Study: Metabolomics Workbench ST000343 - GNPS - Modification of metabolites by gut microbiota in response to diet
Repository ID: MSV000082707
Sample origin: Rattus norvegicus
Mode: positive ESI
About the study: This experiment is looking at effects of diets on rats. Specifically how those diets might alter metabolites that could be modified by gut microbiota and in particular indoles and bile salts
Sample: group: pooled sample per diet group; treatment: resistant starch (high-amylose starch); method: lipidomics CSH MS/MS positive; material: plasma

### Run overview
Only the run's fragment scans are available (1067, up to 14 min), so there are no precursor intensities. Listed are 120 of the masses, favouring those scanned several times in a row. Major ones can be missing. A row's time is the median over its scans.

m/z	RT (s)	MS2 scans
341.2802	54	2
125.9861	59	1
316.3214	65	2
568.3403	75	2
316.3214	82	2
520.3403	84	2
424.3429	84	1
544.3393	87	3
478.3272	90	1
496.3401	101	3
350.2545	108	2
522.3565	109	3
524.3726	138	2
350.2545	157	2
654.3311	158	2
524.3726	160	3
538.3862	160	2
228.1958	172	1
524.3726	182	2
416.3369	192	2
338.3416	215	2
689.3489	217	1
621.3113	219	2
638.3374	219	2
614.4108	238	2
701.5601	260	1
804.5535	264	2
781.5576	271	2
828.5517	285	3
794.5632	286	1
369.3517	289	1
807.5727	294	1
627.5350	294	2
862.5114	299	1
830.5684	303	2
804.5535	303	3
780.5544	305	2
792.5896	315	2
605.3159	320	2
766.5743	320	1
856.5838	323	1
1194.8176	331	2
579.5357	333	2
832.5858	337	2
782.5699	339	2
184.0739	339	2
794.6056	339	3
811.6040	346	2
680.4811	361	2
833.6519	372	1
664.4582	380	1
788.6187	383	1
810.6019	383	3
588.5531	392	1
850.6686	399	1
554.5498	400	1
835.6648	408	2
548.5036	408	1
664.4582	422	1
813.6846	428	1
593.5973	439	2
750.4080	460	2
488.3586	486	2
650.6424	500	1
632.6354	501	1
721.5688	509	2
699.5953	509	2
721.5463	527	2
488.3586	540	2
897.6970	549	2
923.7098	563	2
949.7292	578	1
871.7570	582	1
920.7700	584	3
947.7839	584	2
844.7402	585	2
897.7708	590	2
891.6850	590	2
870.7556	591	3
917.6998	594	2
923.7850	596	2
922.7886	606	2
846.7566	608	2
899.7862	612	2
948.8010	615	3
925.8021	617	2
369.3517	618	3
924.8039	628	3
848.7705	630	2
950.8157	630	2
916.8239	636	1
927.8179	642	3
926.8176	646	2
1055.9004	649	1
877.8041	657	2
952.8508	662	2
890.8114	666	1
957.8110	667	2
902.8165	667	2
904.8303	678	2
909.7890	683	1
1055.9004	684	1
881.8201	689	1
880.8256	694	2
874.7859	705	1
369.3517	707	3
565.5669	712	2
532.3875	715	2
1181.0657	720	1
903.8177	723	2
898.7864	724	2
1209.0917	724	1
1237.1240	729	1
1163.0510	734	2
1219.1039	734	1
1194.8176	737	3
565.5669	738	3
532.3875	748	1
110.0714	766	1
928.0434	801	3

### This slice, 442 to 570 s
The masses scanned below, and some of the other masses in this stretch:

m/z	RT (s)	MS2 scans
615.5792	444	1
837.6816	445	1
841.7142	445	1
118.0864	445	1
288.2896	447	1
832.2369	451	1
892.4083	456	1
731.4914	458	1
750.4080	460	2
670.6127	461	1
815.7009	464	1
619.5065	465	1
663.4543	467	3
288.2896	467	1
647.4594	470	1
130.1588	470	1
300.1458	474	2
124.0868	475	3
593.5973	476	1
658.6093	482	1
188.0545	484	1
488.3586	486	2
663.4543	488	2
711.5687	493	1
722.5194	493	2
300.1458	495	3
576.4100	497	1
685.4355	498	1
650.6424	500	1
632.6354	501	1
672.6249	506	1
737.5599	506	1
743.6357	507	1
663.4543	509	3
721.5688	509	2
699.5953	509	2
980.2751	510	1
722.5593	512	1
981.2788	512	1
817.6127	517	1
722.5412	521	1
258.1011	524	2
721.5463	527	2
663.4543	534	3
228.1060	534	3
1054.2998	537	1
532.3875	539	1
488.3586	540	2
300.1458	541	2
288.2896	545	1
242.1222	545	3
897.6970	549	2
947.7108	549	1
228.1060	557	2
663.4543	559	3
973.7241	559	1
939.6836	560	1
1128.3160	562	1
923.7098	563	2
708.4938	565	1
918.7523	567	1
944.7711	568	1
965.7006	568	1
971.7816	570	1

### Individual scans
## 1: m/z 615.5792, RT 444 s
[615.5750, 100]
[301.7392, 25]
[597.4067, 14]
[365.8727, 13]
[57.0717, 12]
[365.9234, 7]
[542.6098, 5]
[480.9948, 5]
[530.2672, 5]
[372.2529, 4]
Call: Tentative composition C38H76N2NaO2+. This ion alone may not settle the call.

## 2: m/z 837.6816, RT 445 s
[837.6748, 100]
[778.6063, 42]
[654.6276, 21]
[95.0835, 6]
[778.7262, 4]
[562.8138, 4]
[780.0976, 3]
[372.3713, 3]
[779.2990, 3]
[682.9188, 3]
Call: Tentative composition C47H95N2NaO6P+.
Annotated peaks:
- 778.6063: C44H86NNaO6P+ loss of C3H9N
- 837.6748: precursor

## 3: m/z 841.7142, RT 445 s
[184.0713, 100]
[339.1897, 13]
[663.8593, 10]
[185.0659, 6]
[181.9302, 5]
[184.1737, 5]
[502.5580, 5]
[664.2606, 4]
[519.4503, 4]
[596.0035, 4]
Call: Fragments are those of a sphingomyelin. Mass fits SM 44:2;O2, C49H97N2O6P, as [M+H]+.

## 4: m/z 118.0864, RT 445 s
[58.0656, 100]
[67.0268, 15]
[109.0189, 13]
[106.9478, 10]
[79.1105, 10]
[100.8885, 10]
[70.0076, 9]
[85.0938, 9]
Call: Ion formula C5H12NO2+; adduct and structure open.
Annotated peaks:
- 58.0656: C3H8N+ loss of C2H4O2

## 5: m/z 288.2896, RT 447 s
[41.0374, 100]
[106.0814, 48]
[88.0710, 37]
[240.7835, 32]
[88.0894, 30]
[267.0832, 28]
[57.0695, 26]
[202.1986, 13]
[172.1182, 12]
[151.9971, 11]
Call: Tentative composition C17H38NO2+. Some main peaks are unassigned, so the spectrum may be mixed.

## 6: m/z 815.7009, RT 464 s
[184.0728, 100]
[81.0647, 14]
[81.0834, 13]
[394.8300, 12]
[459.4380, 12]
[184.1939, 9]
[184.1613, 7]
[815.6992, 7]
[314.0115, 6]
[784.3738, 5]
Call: SM 42:1;O2, C47H95N2O6P, [M+H]+; sphingomyelin by its class-specific fragments.
Annotated peaks:
- 184.0728: C5H15NO4P+
- 815.6992: precursor

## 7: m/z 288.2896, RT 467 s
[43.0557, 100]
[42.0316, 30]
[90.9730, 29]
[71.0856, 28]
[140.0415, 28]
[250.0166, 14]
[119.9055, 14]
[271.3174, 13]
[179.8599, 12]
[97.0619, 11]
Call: Tentative composition C17H38NO2+. Some main peaks are unassigned, so the spectrum may be mixed.

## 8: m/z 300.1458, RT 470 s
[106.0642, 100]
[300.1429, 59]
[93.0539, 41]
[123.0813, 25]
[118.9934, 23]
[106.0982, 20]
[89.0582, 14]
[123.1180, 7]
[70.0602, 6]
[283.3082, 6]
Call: By mass alone: 106.0642 C7H8N+, 93.0539 C3H9O3+.

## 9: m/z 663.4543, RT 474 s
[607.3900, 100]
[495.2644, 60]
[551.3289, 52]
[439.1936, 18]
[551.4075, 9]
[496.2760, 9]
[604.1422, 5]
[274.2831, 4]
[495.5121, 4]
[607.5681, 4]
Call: [M+H]+ of C42H63O4P, probably Tris(2,4-di-tert-butylphenyl)phosphate, CC(C)(C)c1ccc(OP(=O)(Oc2ccc(C(C)(C)C)cc2C(C)(C)C)Oc2ccc(C(C)(C)C)cc2C(C)(C)C)c(C(C)(C)C)c1.
Possible structures for C42H63O4P [M+H]+ (probability):
- Tris(2,4-di-tert-butylphenyl)phosphate, CC(C)(C)c1ccc(OP(=O)(Oc2ccc(C(C)(C)C)cc2C(C)(C)C)Oc2ccc(C(C)(C)C)cc2C(C)(C)C)c(C(C)(C)C)c1: 0.75
- tris(3,5-ditert-butylphenyl) phosphate, CC(C)(C)c1cc(OP(=O)(Oc2cc(C(C)(C)C)cc(C(C)(C)C)c2)Oc2cc(C(C)(C)C)cc(C(C)(C)C)c2)cc(C(C)(C)C)c1: 0.04
- other: 0.21
Annotated peaks:
- 495.2644: C30H40O4P+
- 551.3289: C34H48O4P+
- 607.3900: C38H56O4P+ loss of C4H8

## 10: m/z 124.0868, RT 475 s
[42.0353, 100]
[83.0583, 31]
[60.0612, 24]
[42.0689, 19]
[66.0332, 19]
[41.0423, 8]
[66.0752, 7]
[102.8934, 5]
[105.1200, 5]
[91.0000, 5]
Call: Ion formula C6H10N3+; adduct and structure open. A better scan would help confirm this.

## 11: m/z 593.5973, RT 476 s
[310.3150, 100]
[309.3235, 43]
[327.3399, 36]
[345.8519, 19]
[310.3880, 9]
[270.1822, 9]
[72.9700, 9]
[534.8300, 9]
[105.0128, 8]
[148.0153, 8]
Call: Tentative composition C38H77N2O2+. Some main peaks are unassigned, so the spectrum may be mixed.

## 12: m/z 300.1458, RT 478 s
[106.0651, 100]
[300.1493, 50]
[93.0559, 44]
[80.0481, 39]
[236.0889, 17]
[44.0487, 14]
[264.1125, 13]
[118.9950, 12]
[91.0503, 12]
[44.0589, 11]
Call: By mass alone: 106.0651 C7H8N+.

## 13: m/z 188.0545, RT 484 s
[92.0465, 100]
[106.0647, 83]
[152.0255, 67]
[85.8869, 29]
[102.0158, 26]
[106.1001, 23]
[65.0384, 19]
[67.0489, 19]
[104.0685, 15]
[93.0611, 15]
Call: Unassigned.

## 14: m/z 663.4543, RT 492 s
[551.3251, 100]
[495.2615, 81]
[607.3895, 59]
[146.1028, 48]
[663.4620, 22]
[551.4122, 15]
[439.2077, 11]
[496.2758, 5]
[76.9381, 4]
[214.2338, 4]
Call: [M+H]+ of C42H63O4P, probably Tris(2,4-di-tert-butylphenyl)phosphate, CC(C)(C)c1ccc(OP(=O)(Oc2ccc(C(C)(C)C)cc2C(C)(C)C)Oc2ccc(C(C)(C)C)cc2C(C)(C)C)c(C(C)(C)C)c1. A better scan would help confirm this.
Possible structures for C42H63O4P [M+H]+ (probability):
- Tris(2,4-di-tert-butylphenyl)phosphate, CC(C)(C)c1ccc(OP(=O)(Oc2ccc(C(C)(C)C)cc2C(C)(C)C)Oc2ccc(C(C)(C)C)cc2C(C)(C)C)c(C(C)(C)C)c1: 0.77
- other: 0.23
Annotated peaks:
- 551.3251: C34H48O4P+
- 607.3895: C38H56O4P+ loss of C4H8

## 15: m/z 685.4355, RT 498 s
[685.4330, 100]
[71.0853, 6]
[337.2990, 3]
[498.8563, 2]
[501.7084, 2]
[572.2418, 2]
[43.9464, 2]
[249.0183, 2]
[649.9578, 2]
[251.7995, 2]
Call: Ion formula C42H63NaO4P+; adduct and structure open. This ion alone may not settle the call.

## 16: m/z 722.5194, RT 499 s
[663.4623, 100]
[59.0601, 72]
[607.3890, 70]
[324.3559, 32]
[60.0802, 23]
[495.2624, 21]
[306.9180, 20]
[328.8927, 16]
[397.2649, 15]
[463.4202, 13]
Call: By mass alone: 60.0802 C3H10N+, 59.0601 C2H7N2+.

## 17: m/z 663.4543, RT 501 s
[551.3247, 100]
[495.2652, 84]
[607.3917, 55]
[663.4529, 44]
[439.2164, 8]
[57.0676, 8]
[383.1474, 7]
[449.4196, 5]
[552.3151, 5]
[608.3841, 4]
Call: Tentatively Tris(2,4-di-tert-butylphenyl)phosphate, CC(C)(C)c1ccc(OP(=O)(Oc2ccc(C(C)(C)C)cc2C(C)(C)C)Oc2ccc(C(C)(C)C)cc2C(C)(C)C)c(C(C)(C)C)c1 or a related isomer (C42H63O4P, [M+H]+). A better scan would help confirm this.
Possible structures for C42H63O4P [M+H]+ (probability):
- Tris(2,4-di-tert-butylphenyl)phosphate, CC(C)(C)c1ccc(OP(=O)(Oc2ccc(C(C)(C)C)cc2C(C)(C)C)Oc2ccc(C(C)(C)C)cc2C(C)(C)C)c(C(C)(C)C)c1: 0.29
- other: 0.71
Annotated peaks:
- 495.2652: C30H40O4P+
- 551.3247: C34H48O4P+
- 607.3917: C38H56O4P+ loss of C4H8
- 663.4529: precursor

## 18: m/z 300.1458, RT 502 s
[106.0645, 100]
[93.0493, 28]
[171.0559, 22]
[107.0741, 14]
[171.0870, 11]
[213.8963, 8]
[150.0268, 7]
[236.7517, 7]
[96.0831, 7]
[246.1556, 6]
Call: By mass alone: 106.0645 C7H8N+.

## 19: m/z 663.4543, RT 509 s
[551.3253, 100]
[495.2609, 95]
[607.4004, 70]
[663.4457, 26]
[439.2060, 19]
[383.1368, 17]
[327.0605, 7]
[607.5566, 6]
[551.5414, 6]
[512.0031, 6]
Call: Tentatively Tris(2,4-di-tert-butylphenyl)phosphate, CC(C)(C)c1ccc(OP(=O)(Oc2ccc(C(C)(C)C)cc2C(C)(C)C)Oc2ccc(C(C)(C)C)cc2C(C)(C)C)c(C(C)(C)C)c1 or a related isomer (C42H63O4P, [M+H]+).

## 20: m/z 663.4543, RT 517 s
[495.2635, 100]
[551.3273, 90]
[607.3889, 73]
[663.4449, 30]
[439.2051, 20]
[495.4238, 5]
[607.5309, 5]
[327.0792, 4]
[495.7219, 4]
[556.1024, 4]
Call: Tentatively Tris(2,4-di-tert-butylphenyl)phosphate, CC(C)(C)c1ccc(OP(=O)(Oc2ccc(C(C)(C)C)cc2C(C)(C)C)Oc2ccc(C(C)(C)C)cc2C(C)(C)C)c(C(C)(C)C)c1 or a related isomer (C42H63O4P, [M+H]+). A better scan would help confirm this.
Possible structures for C42H63O4P [M+H]+ (probability):
- Tris(2,4-di-tert-butylphenyl)phosphate, CC(C)(C)c1ccc(OP(=O)(Oc2ccc(C(C)(C)C)cc2C(C)(C)C)Oc2ccc(C(C)(C)C)cc2C(C)(C)C)c(C(C)(C)C)c1: 0.29
- other: 0.71
Annotated peaks:
- 495.2635: C30H40O4P+
- 551.3273: C34H48O4P+
- 607.3889: C38H56O4P+ loss of C4H8
- 663.4449: precursor

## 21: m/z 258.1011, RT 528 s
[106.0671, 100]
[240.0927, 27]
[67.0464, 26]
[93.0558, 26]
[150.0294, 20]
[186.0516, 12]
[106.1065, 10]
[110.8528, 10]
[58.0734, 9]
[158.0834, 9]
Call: No annotation.

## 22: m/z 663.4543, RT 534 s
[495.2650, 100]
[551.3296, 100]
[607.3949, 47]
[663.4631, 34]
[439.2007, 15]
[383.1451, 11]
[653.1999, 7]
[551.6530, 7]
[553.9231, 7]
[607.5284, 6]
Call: Ion formula C42H64O4P+; adduct and structure open. A better scan would help confirm this.

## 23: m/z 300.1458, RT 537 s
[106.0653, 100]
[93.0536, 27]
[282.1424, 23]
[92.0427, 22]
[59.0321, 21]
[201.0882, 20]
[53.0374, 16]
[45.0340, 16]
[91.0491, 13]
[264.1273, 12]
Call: By mass alone: 106.0653 C7H8N+, 45.0340 C2H5O+.

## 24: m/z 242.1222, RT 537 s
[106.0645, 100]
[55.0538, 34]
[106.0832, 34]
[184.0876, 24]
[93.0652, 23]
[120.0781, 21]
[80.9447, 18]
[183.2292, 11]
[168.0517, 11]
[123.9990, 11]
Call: Tentative composition C12H20NO2S+. A better scan would help confirm this. Some main peaks are unassigned, so the spectrum may be mixed.

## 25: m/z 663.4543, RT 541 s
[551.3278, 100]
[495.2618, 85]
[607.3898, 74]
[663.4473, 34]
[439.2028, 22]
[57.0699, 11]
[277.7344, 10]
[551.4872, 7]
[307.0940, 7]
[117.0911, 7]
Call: [M+H]+ of C42H63O4P, probably Tris(2,4-di-tert-butylphenyl)phosphate, CC(C)(C)c1ccc(OP(=O)(Oc2ccc(C(C)(C)C)cc2C(C)(C)C)Oc2ccc(C(C)(C)C)cc2C(C)(C)C)c(C(C)(C)C)c1. A better scan would help confirm this.
Possible structures for C42H63O4P [M+H]+ (probability):
- Tris(2,4-di-tert-butylphenyl)phosphate, CC(C)(C)c1ccc(OP(=O)(Oc2ccc(C(C)(C)C)cc2C(C)(C)C)Oc2ccc(C(C)(C)C)cc2C(C)(C)C)c(C(C)(C)C)c1: 0.74
- tris(3,5-ditert-butylphenyl) phosphate, CC(C)(C)c1cc(OP(=O)(Oc2cc(C(C)(C)C)cc(C(C)(C)C)c2)Oc2cc(C(C)(C)C)cc(C(C)(C)C)c2)cc(C(C)(C)C)c1: 0.04
- other: 0.22
Annotated peaks:
- 57.0699: C4H9+ (*C(C)(C)C)
- 439.2028: C26H32O4P+
- 551.3278: C34H48O4P+
- 607.3898: C38H56O4P+ loss of C4H8
- 663.4473: precursor

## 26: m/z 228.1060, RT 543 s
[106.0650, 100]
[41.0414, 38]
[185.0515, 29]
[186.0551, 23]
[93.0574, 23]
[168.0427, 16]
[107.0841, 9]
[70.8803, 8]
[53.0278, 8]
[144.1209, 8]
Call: Tentative composition C11H18NO2S+. The call may need more than this one scan.
Annotated peaks:
- 93.0574: C6H7N+•
- 106.0650: C7H8N+

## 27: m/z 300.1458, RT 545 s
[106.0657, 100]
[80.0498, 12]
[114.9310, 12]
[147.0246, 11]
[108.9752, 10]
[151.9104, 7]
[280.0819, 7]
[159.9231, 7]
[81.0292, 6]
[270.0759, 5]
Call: By mass alone: 80.0498 C5H6N+.

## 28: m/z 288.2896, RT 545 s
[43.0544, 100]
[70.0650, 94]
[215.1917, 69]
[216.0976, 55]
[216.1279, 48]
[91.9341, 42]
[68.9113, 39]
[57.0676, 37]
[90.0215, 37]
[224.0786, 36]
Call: Tentative composition C17H38NO2+. Some main peaks are unassigned, so the spectrum may be mixed.

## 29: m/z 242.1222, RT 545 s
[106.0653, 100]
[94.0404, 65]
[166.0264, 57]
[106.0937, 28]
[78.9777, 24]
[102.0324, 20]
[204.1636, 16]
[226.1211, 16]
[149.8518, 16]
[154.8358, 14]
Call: Tentative composition C12H20NO2S+. A better scan would help confirm this. Some main peaks are unassigned, so the spectrum may be mixed.

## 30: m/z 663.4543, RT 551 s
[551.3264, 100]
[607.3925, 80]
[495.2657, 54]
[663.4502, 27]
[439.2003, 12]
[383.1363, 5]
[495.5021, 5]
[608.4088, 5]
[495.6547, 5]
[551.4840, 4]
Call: [M+H]+ of C42H63O4P, probably Tris(2,4-di-tert-butylphenyl)phosphate, CC(C)(C)c1ccc(OP(=O)(Oc2ccc(C(C)(C)C)cc2C(C)(C)C)Oc2ccc(C(C)(C)C)cc2C(C)(C)C)c(C(C)(C)C)c1. A better scan would help confirm this.
Possible structures for C42H63O4P [M+H]+ (probability):
- Tris(2,4-di-tert-butylphenyl)phosphate, CC(C)(C)c1ccc(OP(=O)(Oc2ccc(C(C)(C)C)cc2C(C)(C)C)Oc2ccc(C(C)(C)C)cc2C(C)(C)C)c(C(C)(C)C)c1: 0.87
- other: 0.13
Annotated peaks:
- 439.2003: C26H32O4P+
- 495.2657: C30H40O4P+
- 551.3264: C34H48O4P+
- 663.4502: precursor

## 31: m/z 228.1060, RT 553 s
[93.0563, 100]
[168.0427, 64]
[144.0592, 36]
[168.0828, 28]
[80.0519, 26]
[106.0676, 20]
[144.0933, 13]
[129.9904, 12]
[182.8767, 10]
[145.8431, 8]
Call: Tentative composition C11H18NO2S+. The call may need more than this one scan.
Annotated peaks:
- 93.0563: C6H7N+•
- 106.0676: C4H12NS+
- 144.0933: C11H12+•
- 168.0828: C9H14NS+ loss of C2H4O2

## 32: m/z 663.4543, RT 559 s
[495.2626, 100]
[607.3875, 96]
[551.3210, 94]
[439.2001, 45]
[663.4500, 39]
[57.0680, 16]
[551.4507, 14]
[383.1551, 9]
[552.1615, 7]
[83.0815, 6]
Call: [M+H]+ of C42H63O4P, probably Tris(2,4-di-tert-butylphenyl)phosphate, CC(C)(C)c1ccc(OP(=O)(Oc2ccc(C(C)(C)C)cc2C(C)(C)C)Oc2ccc(C(C)(C)C)cc2C(C)(C)C)c(C(C)(C)C)c1. A better scan would help confirm this.
Possible structures for C42H63O4P [M+H]+ (probability):
- Tris(2,4-di-tert-butylphenyl)phosphate, CC(C)(C)c1ccc(OP(=O)(Oc2ccc(C(C)(C)C)cc2C(C)(C)C)Oc2ccc(C(C)(C)C)cc2C(C)(C)C)c(C(C)(C)C)c1: 0.74
- tris(3,5-ditert-butylphenyl) phosphate, CC(C)(C)c1cc(OP(=O)(Oc2cc(C(C)(C)C)cc(C(C)(C)C)c2)Oc2cc(C(C)(C)C)cc(C(C)(C)C)c2)cc(C(C)(C)C)c1: 0.04
- other: 0.22
Annotated peaks:
- 495.2626: C30H40O4P+
- 607.3875: C38H56O4P+ loss of C4H8
- 663.4500: precursor

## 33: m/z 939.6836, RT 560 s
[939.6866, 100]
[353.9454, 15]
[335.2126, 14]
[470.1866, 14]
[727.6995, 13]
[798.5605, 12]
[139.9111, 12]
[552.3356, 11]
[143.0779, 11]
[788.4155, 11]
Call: Tentative composition C59H96KO6+. This ion alone may not settle the call.

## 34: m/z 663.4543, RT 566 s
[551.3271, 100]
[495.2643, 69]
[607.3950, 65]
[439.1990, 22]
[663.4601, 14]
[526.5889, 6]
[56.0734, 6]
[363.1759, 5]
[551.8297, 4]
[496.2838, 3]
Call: [M+H]+ of C42H63O4P, probably Tris(2,4-di-tert-butylphenyl)phosphate, CC(C)(C)c1ccc(OP(=O)(Oc2ccc(C(C)(C)C)cc2C(C)(C)C)Oc2ccc(C(C)(C)C)cc2C(C)(C)C)c(C(C)(C)C)c1. Class: Organic phosphoric acids and derivatives. A better scan would help confirm this.
Possible structures for C42H63O4P [M+H]+ (probability):
- Tris(2,4-di-tert-butylphenyl)phosphate, CC(C)(C)c1ccc(OP(=O)(Oc2ccc(C(C)(C)C)cc2C(C)(C)C)Oc2ccc(C(C)(C)C)cc2C(C)(C)C)c(C(C)(C)C)c1: 0.87
- other: 0.13
Annotated peaks:
- 495.2643: C30H40O4P+
- 551.3271: C34H48O4P+

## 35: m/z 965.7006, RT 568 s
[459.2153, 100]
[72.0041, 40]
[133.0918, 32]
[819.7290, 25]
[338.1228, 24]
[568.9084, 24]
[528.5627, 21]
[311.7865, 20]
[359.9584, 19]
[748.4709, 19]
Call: Ion formula C61H98KO6+; adduct and structure open. This ion alone may not settle the call.

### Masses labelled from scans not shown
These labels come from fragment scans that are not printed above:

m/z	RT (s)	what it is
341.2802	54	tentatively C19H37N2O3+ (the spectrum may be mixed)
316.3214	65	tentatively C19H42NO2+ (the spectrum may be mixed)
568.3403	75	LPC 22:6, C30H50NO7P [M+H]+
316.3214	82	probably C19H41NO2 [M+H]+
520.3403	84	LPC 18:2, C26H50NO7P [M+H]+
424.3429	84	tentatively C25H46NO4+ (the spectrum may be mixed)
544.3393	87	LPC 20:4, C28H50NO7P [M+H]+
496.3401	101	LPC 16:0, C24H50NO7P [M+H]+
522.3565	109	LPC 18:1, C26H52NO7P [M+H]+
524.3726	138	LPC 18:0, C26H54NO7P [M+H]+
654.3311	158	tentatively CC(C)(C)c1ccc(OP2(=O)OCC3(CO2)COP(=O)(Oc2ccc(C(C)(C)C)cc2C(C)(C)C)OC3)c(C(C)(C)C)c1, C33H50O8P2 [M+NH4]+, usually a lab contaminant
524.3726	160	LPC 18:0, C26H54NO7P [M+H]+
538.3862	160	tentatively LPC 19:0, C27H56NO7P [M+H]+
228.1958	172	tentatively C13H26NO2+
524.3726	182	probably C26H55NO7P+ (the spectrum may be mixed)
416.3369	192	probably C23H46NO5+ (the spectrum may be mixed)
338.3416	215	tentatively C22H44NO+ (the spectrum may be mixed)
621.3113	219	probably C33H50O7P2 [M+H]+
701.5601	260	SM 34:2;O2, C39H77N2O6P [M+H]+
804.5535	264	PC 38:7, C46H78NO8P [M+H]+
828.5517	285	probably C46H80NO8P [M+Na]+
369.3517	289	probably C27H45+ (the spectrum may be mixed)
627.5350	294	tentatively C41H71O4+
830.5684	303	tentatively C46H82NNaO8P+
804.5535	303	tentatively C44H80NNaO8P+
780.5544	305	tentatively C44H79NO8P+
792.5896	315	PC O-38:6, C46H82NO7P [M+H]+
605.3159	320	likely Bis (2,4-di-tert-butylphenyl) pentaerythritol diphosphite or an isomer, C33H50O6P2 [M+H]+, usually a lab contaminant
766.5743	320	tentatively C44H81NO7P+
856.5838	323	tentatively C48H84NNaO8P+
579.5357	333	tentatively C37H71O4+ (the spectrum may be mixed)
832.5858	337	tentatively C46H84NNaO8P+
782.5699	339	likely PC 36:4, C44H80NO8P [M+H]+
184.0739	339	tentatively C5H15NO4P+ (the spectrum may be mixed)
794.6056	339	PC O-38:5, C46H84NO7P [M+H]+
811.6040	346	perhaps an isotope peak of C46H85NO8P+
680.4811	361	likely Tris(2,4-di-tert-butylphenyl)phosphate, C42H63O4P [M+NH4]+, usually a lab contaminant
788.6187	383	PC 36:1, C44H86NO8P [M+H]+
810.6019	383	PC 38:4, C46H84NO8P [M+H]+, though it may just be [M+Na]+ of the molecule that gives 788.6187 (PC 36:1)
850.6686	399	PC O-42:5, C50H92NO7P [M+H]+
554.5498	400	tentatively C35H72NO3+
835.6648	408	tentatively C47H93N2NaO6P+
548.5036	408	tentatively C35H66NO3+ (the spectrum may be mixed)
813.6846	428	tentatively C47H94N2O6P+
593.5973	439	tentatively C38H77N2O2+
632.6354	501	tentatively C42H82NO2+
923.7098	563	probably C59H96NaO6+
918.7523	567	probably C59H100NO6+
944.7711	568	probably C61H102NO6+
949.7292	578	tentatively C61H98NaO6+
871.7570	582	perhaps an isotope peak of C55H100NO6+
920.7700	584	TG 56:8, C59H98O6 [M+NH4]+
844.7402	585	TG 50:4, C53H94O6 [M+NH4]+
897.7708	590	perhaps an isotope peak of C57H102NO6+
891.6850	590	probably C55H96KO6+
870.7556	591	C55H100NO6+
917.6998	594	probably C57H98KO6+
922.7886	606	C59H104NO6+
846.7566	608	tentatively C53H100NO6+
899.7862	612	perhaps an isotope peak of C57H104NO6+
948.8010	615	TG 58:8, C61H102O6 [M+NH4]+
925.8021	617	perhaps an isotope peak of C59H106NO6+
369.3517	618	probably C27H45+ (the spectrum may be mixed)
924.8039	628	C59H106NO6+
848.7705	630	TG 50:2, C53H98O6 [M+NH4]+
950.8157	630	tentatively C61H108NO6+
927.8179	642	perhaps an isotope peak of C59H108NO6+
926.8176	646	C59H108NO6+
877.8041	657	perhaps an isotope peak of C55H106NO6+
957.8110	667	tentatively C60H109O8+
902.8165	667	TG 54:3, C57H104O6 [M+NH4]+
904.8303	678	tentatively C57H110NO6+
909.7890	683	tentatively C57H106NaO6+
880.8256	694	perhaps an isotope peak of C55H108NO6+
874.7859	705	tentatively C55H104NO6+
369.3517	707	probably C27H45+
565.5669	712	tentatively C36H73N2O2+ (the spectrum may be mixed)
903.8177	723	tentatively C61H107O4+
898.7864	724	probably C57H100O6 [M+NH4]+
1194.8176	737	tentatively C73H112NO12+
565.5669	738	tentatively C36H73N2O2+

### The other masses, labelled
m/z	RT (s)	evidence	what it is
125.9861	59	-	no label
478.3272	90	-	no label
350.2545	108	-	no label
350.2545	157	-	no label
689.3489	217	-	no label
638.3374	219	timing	probably [M+NH4]+ of the molecule that gives 621.3113 (C33H50O7P2)
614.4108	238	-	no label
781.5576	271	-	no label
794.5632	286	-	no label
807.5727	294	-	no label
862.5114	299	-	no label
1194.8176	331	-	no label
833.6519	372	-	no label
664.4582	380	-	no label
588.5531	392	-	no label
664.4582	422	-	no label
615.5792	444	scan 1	tentatively C38H76N2NaO2+
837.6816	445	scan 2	tentatively C47H95N2NaO6P+
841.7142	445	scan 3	SM 44:2;O2, C49H97N2O6P [M+H]+
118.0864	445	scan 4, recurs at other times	C5H12NO2+ (perhaps background, or a peak's tail)
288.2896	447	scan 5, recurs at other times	tentatively C17H38NO2+ (the spectrum may be mixed) (perhaps background, or a peak's tail)
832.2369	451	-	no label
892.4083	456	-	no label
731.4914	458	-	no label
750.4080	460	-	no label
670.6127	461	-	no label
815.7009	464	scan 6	SM 42:1;O2, C47H95N2O6P [M+H]+
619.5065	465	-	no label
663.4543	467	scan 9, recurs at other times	likely Tris(2,4-di-tert-butylphenyl)phosphate, C42H63O4P [M+H]+, usually a lab contaminant (perhaps background, or a peak's tail)
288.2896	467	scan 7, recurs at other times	tentatively C17H38NO2+ (the spectrum may be mixed) (perhaps background, or a peak's tail)
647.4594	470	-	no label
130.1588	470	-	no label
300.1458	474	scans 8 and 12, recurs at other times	no label (perhaps background, or a peak's tail)
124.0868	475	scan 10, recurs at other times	probably C6H10N3+ (perhaps background, or a peak's tail)
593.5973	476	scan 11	tentatively C38H77N2O2+ (the spectrum may be mixed)
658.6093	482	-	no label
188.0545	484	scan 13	no label
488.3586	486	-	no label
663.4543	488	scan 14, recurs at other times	likely Tris(2,4-di-tert-butylphenyl)phosphate, C42H63O4P [M+H]+, usually a lab contaminant (perhaps background, or a peak's tail)
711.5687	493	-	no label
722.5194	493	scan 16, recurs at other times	no label (perhaps background, or a peak's tail)
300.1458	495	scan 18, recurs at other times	no label (perhaps background, or a peak's tail)
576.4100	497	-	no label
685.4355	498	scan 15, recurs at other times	probably C42H63NaO4P+ (perhaps background, or a peak's tail)
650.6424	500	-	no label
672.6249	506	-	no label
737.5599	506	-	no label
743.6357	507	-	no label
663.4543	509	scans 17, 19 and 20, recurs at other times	tentatively Tris(2,4-di-tert-butylphenyl)phosphate or an isomer, C42H63O4P [M+H]+, usually a lab contaminant (perhaps background, or a peak's tail)
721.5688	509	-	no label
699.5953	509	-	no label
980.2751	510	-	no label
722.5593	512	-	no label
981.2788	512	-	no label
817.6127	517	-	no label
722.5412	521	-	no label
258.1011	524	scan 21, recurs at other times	no label (perhaps background, or a peak's tail)
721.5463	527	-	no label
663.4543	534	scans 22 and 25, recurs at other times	likely Tris(2,4-di-tert-butylphenyl)phosphate, C42H63O4P [M+H]+, usually a lab contaminant (perhaps background, or a peak's tail)
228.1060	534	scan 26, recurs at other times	tentatively C11H18NO2S+ (perhaps background, or a peak's tail)
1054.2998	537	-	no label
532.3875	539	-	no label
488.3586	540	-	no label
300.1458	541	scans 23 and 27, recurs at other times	no label (perhaps background, or a peak's tail)
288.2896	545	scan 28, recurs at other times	tentatively C17H38NO2+ (the spectrum may be mixed) (perhaps background, or a peak's tail)
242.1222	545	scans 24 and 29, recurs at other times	tentatively C12H20NO2S+ (the spectrum may be mixed) (perhaps background, or a peak's tail)
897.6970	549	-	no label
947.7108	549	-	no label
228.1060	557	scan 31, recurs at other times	tentatively C11H18NO2S+ (perhaps background, or a peak's tail)
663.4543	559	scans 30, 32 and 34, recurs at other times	likely Tris(2,4-di-tert-butylphenyl)phosphate, C42H63O4P [M+H]+, usually a lab contaminant (perhaps background, or a peak's tail)
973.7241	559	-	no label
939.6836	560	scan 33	tentatively C59H96KO6+
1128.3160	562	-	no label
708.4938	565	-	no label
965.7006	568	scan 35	probably C61H98KO6+
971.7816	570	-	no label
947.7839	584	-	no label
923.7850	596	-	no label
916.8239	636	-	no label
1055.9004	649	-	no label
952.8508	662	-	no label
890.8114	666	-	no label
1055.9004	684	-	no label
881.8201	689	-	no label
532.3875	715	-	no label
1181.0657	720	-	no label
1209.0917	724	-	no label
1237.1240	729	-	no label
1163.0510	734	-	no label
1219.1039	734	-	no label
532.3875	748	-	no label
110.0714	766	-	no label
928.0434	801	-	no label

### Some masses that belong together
- At 219 s, 2 masses probably come from one molecule, C33H50O7P2: 621.3113 [M+H]+ and 638.3374 [M+NH4]+.